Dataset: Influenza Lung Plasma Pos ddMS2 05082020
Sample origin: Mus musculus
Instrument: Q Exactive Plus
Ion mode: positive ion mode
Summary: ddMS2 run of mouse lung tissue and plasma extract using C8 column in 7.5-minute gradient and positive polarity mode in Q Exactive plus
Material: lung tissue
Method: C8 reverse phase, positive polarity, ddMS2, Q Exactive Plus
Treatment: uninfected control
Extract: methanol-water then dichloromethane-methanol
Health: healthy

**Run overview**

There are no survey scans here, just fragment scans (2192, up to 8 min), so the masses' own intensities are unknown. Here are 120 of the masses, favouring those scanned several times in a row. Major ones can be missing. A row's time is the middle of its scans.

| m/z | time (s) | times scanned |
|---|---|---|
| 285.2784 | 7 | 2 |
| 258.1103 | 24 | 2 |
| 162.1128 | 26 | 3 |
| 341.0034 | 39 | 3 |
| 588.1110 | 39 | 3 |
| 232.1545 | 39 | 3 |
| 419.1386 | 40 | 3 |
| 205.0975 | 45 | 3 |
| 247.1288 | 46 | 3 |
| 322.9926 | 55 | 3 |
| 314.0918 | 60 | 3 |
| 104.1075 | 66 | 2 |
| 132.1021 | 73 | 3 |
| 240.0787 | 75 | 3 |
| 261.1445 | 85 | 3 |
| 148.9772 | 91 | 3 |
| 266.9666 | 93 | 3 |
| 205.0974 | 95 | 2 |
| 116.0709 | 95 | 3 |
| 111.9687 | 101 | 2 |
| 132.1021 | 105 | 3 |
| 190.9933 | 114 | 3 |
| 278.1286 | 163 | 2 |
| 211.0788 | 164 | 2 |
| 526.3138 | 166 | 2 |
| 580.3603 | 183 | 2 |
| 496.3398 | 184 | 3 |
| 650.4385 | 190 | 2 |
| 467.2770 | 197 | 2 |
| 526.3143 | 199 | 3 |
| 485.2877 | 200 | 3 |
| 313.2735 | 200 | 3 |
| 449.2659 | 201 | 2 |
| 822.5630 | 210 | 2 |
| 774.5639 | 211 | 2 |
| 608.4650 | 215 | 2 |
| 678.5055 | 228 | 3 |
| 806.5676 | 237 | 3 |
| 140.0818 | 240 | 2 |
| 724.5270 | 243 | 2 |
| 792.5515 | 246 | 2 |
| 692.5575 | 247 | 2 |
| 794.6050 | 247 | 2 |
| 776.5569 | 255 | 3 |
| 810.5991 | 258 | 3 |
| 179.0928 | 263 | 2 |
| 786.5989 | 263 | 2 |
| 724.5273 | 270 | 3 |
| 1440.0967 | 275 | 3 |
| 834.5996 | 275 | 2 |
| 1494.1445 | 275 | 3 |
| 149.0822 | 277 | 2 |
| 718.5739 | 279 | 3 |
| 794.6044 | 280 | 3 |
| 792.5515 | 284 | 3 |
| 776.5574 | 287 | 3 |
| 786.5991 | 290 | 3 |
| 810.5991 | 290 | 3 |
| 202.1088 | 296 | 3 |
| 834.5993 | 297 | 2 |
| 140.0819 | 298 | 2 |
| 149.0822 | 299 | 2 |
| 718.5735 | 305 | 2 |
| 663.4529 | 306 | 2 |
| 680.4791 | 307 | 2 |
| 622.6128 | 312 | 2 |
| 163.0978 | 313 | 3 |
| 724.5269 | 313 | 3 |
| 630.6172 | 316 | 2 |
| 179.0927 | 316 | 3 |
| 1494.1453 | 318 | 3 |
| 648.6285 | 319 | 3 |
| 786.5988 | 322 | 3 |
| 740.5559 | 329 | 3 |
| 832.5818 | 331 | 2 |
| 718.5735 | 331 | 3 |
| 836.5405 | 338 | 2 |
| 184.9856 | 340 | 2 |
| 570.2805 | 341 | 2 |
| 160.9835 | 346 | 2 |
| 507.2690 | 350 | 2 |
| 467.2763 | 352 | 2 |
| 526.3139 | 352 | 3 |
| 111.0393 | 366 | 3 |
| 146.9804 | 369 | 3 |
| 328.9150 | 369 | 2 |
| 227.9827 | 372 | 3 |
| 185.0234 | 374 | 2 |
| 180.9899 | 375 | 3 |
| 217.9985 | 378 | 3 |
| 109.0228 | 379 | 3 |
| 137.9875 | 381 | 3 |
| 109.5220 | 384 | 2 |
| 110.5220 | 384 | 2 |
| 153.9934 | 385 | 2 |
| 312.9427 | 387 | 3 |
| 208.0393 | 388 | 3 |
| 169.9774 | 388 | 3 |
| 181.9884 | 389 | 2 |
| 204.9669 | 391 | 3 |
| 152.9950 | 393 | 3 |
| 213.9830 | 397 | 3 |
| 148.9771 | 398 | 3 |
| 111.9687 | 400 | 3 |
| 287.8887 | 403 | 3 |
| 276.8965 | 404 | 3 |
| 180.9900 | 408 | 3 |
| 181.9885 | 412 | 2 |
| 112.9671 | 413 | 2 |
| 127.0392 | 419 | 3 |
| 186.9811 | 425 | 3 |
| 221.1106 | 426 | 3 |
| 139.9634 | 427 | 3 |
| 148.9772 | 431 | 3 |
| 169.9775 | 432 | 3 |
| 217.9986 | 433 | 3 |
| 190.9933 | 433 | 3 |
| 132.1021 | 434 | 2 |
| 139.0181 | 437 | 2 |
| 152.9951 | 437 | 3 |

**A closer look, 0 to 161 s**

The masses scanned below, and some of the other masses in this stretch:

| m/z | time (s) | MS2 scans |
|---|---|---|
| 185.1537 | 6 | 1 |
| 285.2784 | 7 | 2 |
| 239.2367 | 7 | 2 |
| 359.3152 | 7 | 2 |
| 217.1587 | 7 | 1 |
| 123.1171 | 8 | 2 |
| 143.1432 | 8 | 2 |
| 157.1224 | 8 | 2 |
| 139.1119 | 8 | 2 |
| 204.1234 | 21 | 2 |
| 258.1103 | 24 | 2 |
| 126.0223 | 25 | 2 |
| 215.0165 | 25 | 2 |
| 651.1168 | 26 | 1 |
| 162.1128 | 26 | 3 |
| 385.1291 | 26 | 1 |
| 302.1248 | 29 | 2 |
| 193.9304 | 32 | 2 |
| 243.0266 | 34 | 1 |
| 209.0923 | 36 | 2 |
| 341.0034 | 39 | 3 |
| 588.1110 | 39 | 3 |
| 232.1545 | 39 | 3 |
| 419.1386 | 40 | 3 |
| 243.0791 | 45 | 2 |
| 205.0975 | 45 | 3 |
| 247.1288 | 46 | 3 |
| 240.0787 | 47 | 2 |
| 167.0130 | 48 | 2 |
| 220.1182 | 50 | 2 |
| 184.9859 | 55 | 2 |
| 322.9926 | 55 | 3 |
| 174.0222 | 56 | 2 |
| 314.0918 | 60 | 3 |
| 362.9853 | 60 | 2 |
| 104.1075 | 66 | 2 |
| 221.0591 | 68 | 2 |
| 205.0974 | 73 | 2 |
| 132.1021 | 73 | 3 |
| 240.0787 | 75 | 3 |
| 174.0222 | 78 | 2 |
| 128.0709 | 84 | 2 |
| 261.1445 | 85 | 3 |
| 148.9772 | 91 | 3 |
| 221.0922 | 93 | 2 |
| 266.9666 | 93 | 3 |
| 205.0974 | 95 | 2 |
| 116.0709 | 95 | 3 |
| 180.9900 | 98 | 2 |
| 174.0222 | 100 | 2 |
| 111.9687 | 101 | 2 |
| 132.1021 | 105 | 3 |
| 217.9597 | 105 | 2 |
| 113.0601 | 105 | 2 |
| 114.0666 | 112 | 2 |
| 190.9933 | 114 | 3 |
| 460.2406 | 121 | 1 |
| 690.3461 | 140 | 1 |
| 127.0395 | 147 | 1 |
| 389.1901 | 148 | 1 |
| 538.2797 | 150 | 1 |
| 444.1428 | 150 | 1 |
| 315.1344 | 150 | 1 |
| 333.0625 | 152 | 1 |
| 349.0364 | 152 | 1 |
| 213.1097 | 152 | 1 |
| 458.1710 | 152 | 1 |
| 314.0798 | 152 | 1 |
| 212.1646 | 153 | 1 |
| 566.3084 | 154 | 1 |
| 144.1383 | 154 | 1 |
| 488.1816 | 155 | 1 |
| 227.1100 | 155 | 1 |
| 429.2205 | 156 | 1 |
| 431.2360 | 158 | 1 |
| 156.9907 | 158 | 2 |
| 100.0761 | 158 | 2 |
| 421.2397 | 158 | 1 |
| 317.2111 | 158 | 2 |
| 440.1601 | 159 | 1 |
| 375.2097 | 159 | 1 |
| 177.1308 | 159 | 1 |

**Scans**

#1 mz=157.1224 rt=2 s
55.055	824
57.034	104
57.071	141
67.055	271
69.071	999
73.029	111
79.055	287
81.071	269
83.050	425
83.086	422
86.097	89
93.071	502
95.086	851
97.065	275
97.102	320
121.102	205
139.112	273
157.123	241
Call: Likely formula C9H16O2 ([M+H]+, ion C9H17O2+). Class: Lactones.
Fragment ions:
55.055 C4H7+
57.034 C3H5O+
57.071 C4H9+
67.055 C5H7+ loss of C4H10O2
69.071 C5H9+ loss of C4H8O2
73.029 C3H5O2+ loss of C6H12
79.055 C6H7+
81.071 C6H9+ loss of C3H8O2
83.050 C5H7O+ loss of C4H10O
83.086 C6H11+ loss of C3H6O2
93.071 C7H9+
95.086 C7H11+ loss of C2H6O2
97.065 C6H9O+ loss of C3H8O
97.102 C7H13+ loss of C2H4O2
121.102 C9H13+ loss of 2 H2O
139.112 C9H15O+ loss of H2O
157.123 precursor
Candidates for C9H16O2 [M+H]+, with the chance of each:
0.07 Hept-trans-2-en-1-yl acetate, CCCCC=CCOC(C)=O
0.06 hex-2-en-1-yl propanoate, CCCC=CCOC(=O)CC
0.04 Delta-nonalactone, CCCCC1CCCC(=O)O1
0.03 Allyl hexanoate, C=CCOC(=O)CCCCC
0.80 not listed

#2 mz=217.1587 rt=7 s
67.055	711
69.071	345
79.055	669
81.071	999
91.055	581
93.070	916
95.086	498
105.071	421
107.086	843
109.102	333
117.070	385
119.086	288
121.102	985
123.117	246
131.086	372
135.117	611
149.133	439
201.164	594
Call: Composition C15H21O+; not identified further.
Fragment ions:
67.055 C5H7+
69.071 C5H9+
79.055 C6H7+
81.071 C6H9+
91.055 C7H7+
93.070 C7H9+
95.086 C7H11+
105.071 C8H9+
107.086 C8H11+
109.102 C8H13+
117.070 C9H9+
119.086 C9H11+ loss of C6H10O
121.102 C9H13+ loss of C6H8O
123.117 C9H15+ loss of C6H6O
131.086 C10H11+ loss of C5H10O
135.117 C10H15+ loss of C5H6O
149.133 C11H17+ loss of C4H4O

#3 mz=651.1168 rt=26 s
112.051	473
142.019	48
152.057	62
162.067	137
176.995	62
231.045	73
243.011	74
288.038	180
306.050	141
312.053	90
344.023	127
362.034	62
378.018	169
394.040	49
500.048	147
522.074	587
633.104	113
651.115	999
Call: Level 4: C26H16F2N10O9 | [M+H]+.
Fragment ions:
112.051 C4H6N3O+
152.057 C5H6N5O+
162.067 C8H8N3O+
176.995 C4H2FN2O5+
633.104 C26H15F2N10O8+ loss of H2O
651.115 precursor

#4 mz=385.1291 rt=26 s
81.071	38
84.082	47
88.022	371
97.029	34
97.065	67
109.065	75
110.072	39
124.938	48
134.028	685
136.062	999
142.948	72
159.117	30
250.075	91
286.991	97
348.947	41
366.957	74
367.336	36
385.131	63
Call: Tentative: S-adenosylhomocysteine (C14H20N6O5S, [M+H]+), C1(n2cnc3c(N)ncnc32)OC(CSCCC(N)C(=O)O)C(O)C1O, or a close isomer.
Fragment ions:
88.022 C3H6NS+
97.029 C5H5O2+
134.028 C4H8NO2S+
136.062 C5H6N5+
385.131 precursor

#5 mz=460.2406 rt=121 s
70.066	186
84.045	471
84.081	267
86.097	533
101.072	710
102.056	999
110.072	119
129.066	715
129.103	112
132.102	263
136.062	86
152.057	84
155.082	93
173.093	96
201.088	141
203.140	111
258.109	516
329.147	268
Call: Likely formula C19H33N5O8 ([M+H]+, ion C19H34N5O8+). Class: Carboxylic acids and derivatives.
Fragment ions:
70.066 C4H8N+
84.045 C4H6NO+
84.081 C5H10N+
86.097 C5H12N+
101.072 C4H9N2O+
102.056 C4H8NO2+
110.072 C5H8N3+
129.066 C5H9N2O2+
129.103 C6H13N2O+
132.102 C6H14NO2+
152.057 C5H6N5O+
155.082 C7H11N2O2+
173.093 C7H13N2O3+
201.088 C8H13N2O4+
203.140 C9H19N2O3+
258.109 C10H16N3O5+
329.147 C13H21N4O6+

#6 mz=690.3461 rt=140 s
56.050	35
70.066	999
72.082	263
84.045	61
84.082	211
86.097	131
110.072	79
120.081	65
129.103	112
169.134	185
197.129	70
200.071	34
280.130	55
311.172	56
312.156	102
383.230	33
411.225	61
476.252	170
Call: Likely formula C32H47N7O10 ([M+H]+, ion C32H48N7O10+).
Fragment ions:
70.066 C4H8N+
72.082 C4H10N+
84.045 C4H6NO+
84.082 C5H10N+
86.097 C5H12N+
110.072 C5H8N3+
120.081 C8H10N+
129.103 C6H13N2O+
169.134 C9H17N2O+
197.129 C10H17N2O2+
Candidates for C32H47N7O10 [M+H]+, with the chance of each:
0.15 CC(C)C(N)C(=O)NC(CC(=O)O)C(=O)N1CCCC1C(=O)NC(C(=O)NC(CC(N)=O)C(=O)NC(Cc1ccccc1)C(=O)O)C(C)C (in silico)
0.85 not listed

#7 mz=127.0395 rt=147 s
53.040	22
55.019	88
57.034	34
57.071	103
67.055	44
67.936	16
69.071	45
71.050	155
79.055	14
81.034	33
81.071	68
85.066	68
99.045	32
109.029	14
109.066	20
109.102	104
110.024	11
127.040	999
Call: Composition C6H7O3+; not identified further.

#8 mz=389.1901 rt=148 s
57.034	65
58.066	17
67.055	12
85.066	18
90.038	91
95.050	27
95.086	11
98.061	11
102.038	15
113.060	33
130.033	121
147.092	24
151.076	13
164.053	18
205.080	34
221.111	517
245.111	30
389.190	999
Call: Likely formula C21H28N2O3S ([M+H]+, ion C21H29N2O3S+). Class: Benzene and substituted derivatives.
Fragment ions:
57.034 C3H5O+
90.038 C3H8NS+
95.050 C6H7O+
113.060 C6H9O2+
130.033 C5H8NOS+
147.092 C9H11N2+
205.080 C11H13N2S+
221.111 C12H17N2S+
245.111 C14H17N2S+
389.190 precursor

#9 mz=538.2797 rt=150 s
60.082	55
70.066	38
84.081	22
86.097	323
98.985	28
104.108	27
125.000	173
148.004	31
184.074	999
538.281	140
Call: Low-mass fragments fit 86.097 C5H12N+, 60.082 C3H10N+. Formula candidates: C24H45NO10P+ 0.35. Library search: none.

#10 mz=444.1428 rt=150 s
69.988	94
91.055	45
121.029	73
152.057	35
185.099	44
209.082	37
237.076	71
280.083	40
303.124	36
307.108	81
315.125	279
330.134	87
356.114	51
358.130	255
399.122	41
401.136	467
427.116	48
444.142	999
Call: Likely metal adduct ion.

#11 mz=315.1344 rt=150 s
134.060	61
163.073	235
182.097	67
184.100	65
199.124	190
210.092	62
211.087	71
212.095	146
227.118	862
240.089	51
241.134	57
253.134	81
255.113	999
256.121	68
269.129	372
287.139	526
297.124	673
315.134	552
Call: [M+H]+ of C17H18N2O4; a weak lead is C=CC1=C(C)C(=O)NC1=Cc1[nH]c(C=O)c(CCC(=O)O)c1C or something close to it.
Fragment ions:
134.060 C8H8NO+
163.073 C5H11N2O4+
182.097 C13H12N+
199.124 C13H15N2+
210.092 C14H12NO+
212.095 C13H12N2O+•
227.118 C14H15N2O+ loss of C3H4O3
241.134 C15H17N2O+ loss of C2H2O3
253.134 C16H17N2O+ loss of CH2O3
255.113 C15H15N2O2+ loss of C2H4O2
269.129 C16H17N2O2+ loss of CH2O2
287.139 C16H19N2O3+ loss of CO
297.124 C17H17N2O3+ loss of H2O
315.134 precursor
Candidates for C17H18N2O4 [M+H]+, with the chance of each:
0.41 C=CC1=C(C)C(=O)NC1=Cc1[nH]c(C=O)c(CCC(=O)O)c1C
0.23 C=CC1=C(C)C(=Cc2[nH]c(C=O)c(CCC(=O)O)c2C)NC1=O
0.36 not listed

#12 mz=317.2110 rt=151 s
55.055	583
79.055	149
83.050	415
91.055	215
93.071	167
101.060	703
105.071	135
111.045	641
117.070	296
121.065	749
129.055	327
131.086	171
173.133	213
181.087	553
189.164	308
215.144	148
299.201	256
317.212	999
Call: Composition C20H29O3+; not identified further.
Fragment ions:
55.055 C4H7+
79.055 C6H7+
83.050 C5H7O+
91.055 C7H7+
93.071 C7H9+
101.060 C5H9O2+
105.071 C8H9+
111.045 C6H7O2+
117.070 C9H9+
121.065 C8H9O+
129.055 C6H9O3+
131.086 C10H11+
173.133 C13H17+
181.087 C10H13O3+
189.164 C14H21+
215.144 C15H19O+
299.201 C20H27O2+ loss of H2O
317.212 precursor

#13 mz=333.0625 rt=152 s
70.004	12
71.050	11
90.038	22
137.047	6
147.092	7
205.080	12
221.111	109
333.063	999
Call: Low-mass fragments fit 147.092 C9H11N2+, 137.047 C5H5N4O+, 71.050 C4H7O+. Formula: undetermined. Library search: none.

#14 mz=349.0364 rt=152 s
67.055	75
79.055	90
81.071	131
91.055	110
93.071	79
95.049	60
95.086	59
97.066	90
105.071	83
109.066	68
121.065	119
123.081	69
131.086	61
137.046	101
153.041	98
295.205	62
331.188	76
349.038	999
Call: Low-mass fragments fit 131.086 C10H11+, 123.081 C8H11O+, 109.066 C7H9O+, 105.071 C8H9+, 97.066 C6H9O+, 95.086 C7H11+, 93.071 C7H9+, 91.055 C7H7+, 81.071 C6H9+, 79.055 C6H7+, 67.055 C5H7+. Often a marker: 91.055 (benzyl or tropylium); isomers are possible. Formula candidates: C10H14N4O6PS+ 0.13. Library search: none.

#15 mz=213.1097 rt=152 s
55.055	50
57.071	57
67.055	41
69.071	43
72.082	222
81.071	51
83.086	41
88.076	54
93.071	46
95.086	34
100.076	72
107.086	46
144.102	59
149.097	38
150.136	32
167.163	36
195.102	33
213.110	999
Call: Ion formula probably C9H18NaO4+.

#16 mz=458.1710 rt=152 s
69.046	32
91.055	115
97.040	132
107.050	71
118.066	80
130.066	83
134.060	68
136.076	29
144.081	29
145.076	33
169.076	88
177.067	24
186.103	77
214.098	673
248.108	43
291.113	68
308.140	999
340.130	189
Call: Ion formula probably C26H24N3O5+.
Fragment ions:
91.055 C7H7+
97.040 C4H5N2O+
107.050 C7H7O+
118.066 C8H8N+
130.066 C9H8N+
134.060 C8H8NO+
169.076 C11H9N2+
186.103 C11H12N3+
214.098 C12H12N3O+
248.108 C17H14NO+
291.113 C18H15N2O2+
308.140 C18H18N3O2+
340.130 C18H18N3O4+

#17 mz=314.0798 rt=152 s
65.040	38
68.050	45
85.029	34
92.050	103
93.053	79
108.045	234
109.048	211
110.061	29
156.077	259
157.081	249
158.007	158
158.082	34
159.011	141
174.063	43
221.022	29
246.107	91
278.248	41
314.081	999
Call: Low-mass fragments fit 156.077 C6H10N3O2+, 110.061 C6H8NO+, 108.045 C6H6NO+, 92.050 C6H6N+, 85.029 C4H5O2+, 68.050 C4H6N+, 65.040 C5H5+. Formula: undetermined. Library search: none.

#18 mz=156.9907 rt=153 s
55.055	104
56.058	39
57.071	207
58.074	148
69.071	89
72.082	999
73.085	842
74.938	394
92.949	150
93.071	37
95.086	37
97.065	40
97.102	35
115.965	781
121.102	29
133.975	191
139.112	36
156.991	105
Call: Formula: undetermined. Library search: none.

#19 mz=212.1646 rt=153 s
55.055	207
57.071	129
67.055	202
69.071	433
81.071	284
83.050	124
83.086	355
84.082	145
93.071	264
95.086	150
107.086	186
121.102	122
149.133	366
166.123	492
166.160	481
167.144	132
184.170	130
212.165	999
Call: Composition C12H22NO2+; not identified further.
Fragment ions:
55.055 C4H7+
57.071 C4H9+
67.055 C5H7+
69.071 C5H9+
81.071 C6H9+
83.050 C5H7O+
83.086 C6H11+
84.082 C5H10N+
93.071 C7H9+
95.086 C7H11+
107.086 C8H11+
121.102 C9H13+ loss of C3H9NO2
149.133 C11H17+ loss of CH5NO2
166.123 C10H16NO+ loss of C2H6O
166.160 C11H20N+ loss of CH2O2
167.144 C11H19O+ loss of CH3NO
184.170 C11H22NO+ loss of CO
212.165 precursor

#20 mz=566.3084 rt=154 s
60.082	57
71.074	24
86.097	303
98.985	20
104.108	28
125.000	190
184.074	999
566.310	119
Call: Ion formula probably C24H50NNaO10P+. This ion alone may not settle the call.
Fragment ions:
60.082 C3H10N+
86.097 C5H12N+
566.310 precursor

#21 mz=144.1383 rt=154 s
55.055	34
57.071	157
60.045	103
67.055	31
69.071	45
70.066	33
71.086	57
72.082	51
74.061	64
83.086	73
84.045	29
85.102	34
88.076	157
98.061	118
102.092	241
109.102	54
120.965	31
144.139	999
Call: Likely formula C8H17NO ([M+H]+, ion C8H18NO+).
Fragment ions:
55.055 C4H7+ loss of C4H11NO
57.071 C4H9+ loss of C4H9NO
60.045 C2H6NO+ loss of C6H12
67.055 C5H7+
69.071 C5H9+ loss of C3H9NO
70.066 C4H8N+ loss of C4H10O
71.086 C5H11+ loss of C3H7NO
72.082 C4H10N+ loss of C4H8O
74.061 C3H8NO+ loss of C5H10
83.086 C6H11+ loss of C2H7NO
85.102 C6H13+ loss of C2H5NO
88.076 C4H10NO+ loss of C4H8
102.092 C5H12NO+ loss of C3H6
109.102 C8H13+ loss of H2O + NH3
144.139 precursor
Candidates for C8H17NO [M+H]+, with the chance of each:
0.11 Octanamide, CCCCCCCC(N)=O
0.89 not listed

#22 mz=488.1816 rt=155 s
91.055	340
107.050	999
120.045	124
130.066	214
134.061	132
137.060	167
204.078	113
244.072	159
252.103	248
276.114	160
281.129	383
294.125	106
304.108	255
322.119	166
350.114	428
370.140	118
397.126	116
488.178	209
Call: Likely formula C27H25N3O6 ([M+H]+, ion C27H26N3O6+).
Fragment ions:
91.055 C7H7+
107.050 C7H7O+
120.045 C7H6NO+
130.066 C9H8N+
134.061 C8H8NO+
137.060 C8H9O2+
204.078 C10H10N3O2+
244.072 C12H10N3O3+
252.103 C16H14NO2+
276.114 C17H14N3O+
281.129 C17H17N2O2+
294.125 C17H16N3O2+
304.108 C15H16N2O5+•
322.119 C18H16N3O3+
350.114 C19H16N3O4+

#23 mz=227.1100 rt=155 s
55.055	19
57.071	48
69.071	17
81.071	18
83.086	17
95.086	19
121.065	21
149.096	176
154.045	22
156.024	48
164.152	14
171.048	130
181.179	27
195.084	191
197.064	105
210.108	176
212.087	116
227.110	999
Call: Likely formula C12H18O2S ([M+H]+, ion C12H19O2S+).
Fragment ions:
55.055 C4H7+
57.071 C4H9+
69.071 C5H9+
81.071 C6H9+
83.086 C6H11+
95.086 C7H11+
121.065 C8H9O+
149.096 C10H13O+ loss of C2H6OS
154.045 C8H10OS+•
156.024 C7H8O2S+•
171.048 C8H11O2S+ loss of C4H8
195.084 C11H15OS+ loss of CH4O
197.064 C10H13O2S+ loss of C2H6
210.108 C12H18OS+•
212.087 C11H16O2S+•
227.110 precursor

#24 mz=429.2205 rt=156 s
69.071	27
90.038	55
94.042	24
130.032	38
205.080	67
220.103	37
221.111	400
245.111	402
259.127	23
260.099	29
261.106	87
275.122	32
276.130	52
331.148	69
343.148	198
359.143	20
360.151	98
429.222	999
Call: Formula candidates: C24H33N2O3S+ 0.68. The first would be C24H32N2O3S as [M+H]+. If C24H33N2O3S+: peaks explained: 359.143 C19H23N2O3S+, 343.148 C19H23N2O2S+, 331.148 C18H23N2O2S+, 275.122 C15H19N2OS+, 261.106 C14H17N2OS+, 259.127 C15H19N2S+, 245.111 C14H17N2S+, 221.111 C12H17N2S+, 205.080 C11H13N2S+, 130.032 C5H8NOS+, 90.038 C3H8NS+, 69.071 C5H9+. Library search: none.

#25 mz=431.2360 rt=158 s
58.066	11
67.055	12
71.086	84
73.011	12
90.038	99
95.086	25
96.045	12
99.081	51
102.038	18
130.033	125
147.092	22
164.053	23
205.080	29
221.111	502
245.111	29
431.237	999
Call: Formula candidates: C24H35N2O3S+ 0.83. The first would be C24H34N2O3S as [M+H]+. If C24H35N2O3S+: fragment formulas: 221.111 C12H17N2S+, 205.080 C11H13N2S+, 164.053 C9H10NS+, 147.092 C9H11N2+, 130.033 C5H8NOS+, 99.081 C6H11O+, 95.086 C7H11+, 90.038 C3H8NS+, 71.086 C5H11+. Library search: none.

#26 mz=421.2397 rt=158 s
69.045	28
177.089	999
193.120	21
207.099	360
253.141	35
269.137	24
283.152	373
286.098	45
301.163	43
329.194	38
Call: Likely COCOCN(COC)c1nc(N(COC)COC)nc(N(COC)COC)n1 (C16H32N6O7, [M+H]+). Class: Organonitrogen compounds.
Fragment ions:
283.152 C10H23N2O7+
301.163 C11H21N6O4+
Candidates for C16H32N6O7 [M+H]+, with the chance of each:
0.75 COCOCN(COC)c1nc(N(COC)COC)nc(N(COC)COC)n1
0.25 not listed

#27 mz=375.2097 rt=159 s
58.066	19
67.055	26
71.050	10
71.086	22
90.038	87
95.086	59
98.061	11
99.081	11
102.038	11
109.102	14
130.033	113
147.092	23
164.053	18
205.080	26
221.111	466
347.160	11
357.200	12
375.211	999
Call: Formula candidates: C21H31N2O2S+ 0.80. The first would be C21H30N2O2S as [M+H]+. If C21H31N2O2S+: peaks explained: 221.111 C12H17N2S+, 205.080 C11H13N2S+, 147.092 C9H11N2+, 130.033 C5H8NOS+, 95.086 C7H11+, 90.038 C3H8NS+, 71.086 C5H11+, 67.055 C5H7+, 58.066 C3H8N+. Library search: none.

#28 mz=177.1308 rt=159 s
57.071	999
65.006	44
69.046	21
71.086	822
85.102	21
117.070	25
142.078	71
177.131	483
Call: Likely formula C9H20OS ([M+H]+, ion C9H21OS+).
Fragment ions:
57.071 C4H9+
65.006 CH5OS+
71.086 C5H11+
177.131 precursor

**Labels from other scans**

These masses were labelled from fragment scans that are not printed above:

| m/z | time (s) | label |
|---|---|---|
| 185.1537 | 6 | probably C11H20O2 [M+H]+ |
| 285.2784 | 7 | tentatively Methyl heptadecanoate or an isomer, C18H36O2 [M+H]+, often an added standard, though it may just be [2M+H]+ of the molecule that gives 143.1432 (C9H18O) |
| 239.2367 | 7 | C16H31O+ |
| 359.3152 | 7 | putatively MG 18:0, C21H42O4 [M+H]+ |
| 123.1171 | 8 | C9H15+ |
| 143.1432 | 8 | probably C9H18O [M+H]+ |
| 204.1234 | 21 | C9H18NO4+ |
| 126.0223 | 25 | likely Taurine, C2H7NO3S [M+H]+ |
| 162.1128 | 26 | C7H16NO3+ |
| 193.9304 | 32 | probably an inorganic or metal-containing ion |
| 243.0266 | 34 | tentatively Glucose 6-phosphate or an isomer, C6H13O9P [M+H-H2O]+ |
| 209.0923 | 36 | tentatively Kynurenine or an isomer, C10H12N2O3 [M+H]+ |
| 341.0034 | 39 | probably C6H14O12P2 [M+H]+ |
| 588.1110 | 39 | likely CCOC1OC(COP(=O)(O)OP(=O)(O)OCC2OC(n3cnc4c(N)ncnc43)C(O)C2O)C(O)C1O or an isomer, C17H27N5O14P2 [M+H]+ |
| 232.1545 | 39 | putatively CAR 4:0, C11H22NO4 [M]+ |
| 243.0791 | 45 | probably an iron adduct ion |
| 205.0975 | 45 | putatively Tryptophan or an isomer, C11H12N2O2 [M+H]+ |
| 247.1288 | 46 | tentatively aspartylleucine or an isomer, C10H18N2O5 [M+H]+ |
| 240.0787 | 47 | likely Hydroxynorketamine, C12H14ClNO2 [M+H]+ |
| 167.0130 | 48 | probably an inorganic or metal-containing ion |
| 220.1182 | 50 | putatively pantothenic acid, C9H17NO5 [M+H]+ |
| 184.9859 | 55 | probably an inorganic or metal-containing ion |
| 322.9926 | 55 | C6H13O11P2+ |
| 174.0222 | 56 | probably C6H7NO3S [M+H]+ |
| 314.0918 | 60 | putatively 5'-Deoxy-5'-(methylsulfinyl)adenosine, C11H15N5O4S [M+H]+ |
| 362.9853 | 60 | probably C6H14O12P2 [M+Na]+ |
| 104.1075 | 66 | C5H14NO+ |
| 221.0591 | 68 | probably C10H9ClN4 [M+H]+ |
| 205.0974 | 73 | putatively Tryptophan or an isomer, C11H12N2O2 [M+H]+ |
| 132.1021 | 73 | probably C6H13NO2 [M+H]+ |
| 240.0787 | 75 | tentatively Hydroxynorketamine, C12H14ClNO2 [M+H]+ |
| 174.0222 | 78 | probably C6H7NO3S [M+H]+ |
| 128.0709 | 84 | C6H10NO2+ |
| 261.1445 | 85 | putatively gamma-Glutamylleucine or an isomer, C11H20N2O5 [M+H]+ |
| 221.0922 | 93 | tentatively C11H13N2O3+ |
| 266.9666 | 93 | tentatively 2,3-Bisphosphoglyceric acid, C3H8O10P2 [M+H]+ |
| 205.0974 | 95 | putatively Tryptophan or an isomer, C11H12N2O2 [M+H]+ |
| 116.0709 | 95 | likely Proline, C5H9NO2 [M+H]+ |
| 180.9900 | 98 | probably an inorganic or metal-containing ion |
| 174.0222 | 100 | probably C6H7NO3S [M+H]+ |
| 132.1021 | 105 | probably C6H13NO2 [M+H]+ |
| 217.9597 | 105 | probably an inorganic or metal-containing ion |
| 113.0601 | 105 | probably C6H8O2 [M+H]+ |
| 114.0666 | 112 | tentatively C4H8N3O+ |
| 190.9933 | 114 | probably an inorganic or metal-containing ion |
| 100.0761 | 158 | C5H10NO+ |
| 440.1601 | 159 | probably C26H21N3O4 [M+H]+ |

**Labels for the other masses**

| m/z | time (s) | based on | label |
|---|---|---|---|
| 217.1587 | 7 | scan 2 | C15H21O+ |
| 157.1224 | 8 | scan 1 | probably C9H16O2 [M+H]+ |
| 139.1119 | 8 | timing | probably [M+H-H2O]+ of the molecule that gives 157.1224 (C9H16O2) |
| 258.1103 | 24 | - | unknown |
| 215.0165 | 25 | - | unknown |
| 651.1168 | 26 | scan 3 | probably C26H16F2N10O9 [M+H]+ |
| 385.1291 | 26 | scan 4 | tentatively S-adenosylhomocysteine or an isomer, C14H20N6O5S [M+H]+ |
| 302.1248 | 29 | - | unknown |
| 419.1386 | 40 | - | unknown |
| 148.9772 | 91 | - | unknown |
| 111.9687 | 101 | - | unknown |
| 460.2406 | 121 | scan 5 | probably C19H33N5O8 [M+H]+ |
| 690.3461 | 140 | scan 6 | probably C32H47N7O10 [M+H]+ |
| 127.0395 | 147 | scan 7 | probably C6H7O3+ |
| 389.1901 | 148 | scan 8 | probably C21H28N2O3S [M+H]+ |
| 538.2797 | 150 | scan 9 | unknown |
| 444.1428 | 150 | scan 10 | probably a metal adduct ion |
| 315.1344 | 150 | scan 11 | tentatively C=CC1=C(C)C(=O)NC1=Cc1[nH]c(C=O)c(CCC(=O)O)c1C or an isomer, C17H18N2O4 [M+H]+ |
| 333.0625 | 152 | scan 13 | unknown |
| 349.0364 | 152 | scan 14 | unknown |
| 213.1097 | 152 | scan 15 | tentatively C9H18NaO4+ |
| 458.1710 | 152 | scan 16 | tentatively C26H24N3O5+ |
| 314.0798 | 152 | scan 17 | unknown |
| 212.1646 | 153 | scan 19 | C12H22NO2+ |
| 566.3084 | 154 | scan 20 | tentatively C24H50NNaO10P+ |
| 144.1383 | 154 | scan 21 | probably C8H17NO [M+H]+ |
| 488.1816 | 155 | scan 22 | probably C27H25N3O6 [M+H]+ |
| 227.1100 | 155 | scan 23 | probably C12H18O2S [M+H]+ |
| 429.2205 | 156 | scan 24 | unknown |
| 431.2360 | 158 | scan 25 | unknown |
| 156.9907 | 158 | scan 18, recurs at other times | unknown (perhaps background, or a peak's tail) |
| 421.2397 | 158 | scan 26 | likely COCOCN(COC)c1nc(N(COC)COC)nc(N(COC)COC)n1, C16H32N6O7 [M+H]+, usually a lab contaminant |
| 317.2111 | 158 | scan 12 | C20H29O3+ |
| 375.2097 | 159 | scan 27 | unknown |
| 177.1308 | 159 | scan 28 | probably C9H20OS [M+H]+ |

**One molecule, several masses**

- At 8 s, 2 masses probably come from one molecule, C9H16O2: 157.1224 [M+H]+ and 139.1119 [M+H-H2O]+.